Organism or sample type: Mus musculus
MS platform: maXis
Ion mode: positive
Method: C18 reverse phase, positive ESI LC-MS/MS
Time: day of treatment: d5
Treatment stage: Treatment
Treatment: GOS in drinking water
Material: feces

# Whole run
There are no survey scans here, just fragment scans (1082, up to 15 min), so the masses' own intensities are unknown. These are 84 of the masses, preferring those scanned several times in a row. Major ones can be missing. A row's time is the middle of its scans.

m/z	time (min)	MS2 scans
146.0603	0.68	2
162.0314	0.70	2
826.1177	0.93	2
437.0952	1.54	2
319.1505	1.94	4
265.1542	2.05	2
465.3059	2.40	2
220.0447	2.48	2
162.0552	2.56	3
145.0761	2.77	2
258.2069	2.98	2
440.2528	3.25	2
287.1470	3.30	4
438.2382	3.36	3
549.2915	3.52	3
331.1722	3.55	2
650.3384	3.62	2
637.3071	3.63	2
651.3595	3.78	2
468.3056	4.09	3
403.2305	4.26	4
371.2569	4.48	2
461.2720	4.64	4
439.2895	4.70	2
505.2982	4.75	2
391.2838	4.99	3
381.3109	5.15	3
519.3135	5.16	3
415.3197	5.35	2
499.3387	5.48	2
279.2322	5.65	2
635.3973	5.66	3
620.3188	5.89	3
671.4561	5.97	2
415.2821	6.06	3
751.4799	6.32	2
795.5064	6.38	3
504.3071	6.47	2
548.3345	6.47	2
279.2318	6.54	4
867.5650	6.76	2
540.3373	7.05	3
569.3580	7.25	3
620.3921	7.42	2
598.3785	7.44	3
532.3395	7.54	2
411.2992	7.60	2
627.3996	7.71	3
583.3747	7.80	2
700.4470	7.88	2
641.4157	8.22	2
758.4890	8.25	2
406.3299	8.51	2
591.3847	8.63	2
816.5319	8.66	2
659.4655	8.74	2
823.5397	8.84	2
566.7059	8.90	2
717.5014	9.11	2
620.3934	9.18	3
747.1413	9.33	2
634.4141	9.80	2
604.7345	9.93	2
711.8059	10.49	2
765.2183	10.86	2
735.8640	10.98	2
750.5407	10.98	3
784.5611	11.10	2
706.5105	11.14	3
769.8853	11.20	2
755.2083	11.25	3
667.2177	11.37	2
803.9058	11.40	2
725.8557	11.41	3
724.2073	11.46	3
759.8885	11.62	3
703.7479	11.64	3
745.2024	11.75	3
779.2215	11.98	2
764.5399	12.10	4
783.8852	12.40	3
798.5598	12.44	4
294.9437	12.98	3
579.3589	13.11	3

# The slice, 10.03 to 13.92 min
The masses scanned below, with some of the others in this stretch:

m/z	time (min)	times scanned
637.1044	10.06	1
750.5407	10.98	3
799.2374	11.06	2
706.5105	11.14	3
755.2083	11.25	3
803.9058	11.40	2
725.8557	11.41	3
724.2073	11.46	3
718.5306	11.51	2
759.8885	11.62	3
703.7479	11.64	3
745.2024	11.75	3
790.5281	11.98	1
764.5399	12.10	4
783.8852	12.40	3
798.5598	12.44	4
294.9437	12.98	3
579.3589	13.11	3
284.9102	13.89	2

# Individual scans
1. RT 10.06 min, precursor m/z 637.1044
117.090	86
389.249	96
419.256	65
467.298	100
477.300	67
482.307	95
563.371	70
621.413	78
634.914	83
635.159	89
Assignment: Ion formula probably C27H25O18+. Some main peaks are unassigned, so the spectrum may be mixed.

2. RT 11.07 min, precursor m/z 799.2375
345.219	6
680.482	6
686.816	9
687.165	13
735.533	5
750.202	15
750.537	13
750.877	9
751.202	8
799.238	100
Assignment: No annotation.

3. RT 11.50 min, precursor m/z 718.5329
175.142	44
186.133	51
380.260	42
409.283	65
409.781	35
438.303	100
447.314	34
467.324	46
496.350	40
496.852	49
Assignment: Ion formula probably C39H77NO8P+. This scan alone may not settle the call.

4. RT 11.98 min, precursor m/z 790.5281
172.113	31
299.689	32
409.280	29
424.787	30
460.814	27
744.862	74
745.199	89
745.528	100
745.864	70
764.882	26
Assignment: Fragments with one fitting formula: 172.113 C12H14N+.

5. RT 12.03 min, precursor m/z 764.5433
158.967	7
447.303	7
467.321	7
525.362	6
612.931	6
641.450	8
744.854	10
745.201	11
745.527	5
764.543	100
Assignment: Ion formula probably C40H79NO10P+.

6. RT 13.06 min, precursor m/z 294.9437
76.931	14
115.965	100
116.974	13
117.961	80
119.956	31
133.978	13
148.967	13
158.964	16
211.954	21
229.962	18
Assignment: Reads as inorganic or metal-containing ion. (p = 0.65)

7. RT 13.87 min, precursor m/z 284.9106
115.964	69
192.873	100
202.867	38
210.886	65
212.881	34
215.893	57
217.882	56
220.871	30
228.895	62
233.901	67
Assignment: Reads as inorganic or metal-containing ion. (p = 0.80)

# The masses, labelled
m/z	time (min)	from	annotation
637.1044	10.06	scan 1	tentatively C27H25O18+ (the spectrum may be mixed)
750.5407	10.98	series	likely an ethoxylated polymer, one of a series 44.026 Da apart in neutral mass
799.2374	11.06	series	likely an ethoxylated polymer, one of a series 44.026 Da apart in neutral mass
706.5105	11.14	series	likely an ethoxylated polymer, one of a series 44.026 Da apart in neutral mass
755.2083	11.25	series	likely an ethoxylated polymer, one of a series 44.026 Da apart in neutral mass
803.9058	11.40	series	likely an ethoxylated polymer, one of a series 44.026 Da apart in neutral mass
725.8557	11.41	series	likely an ethoxylated polymer, one of a series 44.026 Da apart in neutral mass
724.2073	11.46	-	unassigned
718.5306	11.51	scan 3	tentatively C39H77NO8P+
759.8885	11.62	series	likely an ethoxylated polymer, one of a series 44.026 Da apart in neutral mass
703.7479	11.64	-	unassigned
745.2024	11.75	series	likely an ethoxylated polymer, one of a series 44.026 Da apart in neutral mass
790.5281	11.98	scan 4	unassigned
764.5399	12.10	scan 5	tentatively C40H79NO10P+
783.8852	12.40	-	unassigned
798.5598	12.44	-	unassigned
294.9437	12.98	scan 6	probably an inorganic or metal-containing ion
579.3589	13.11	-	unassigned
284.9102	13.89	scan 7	probably an inorganic or metal-containing ion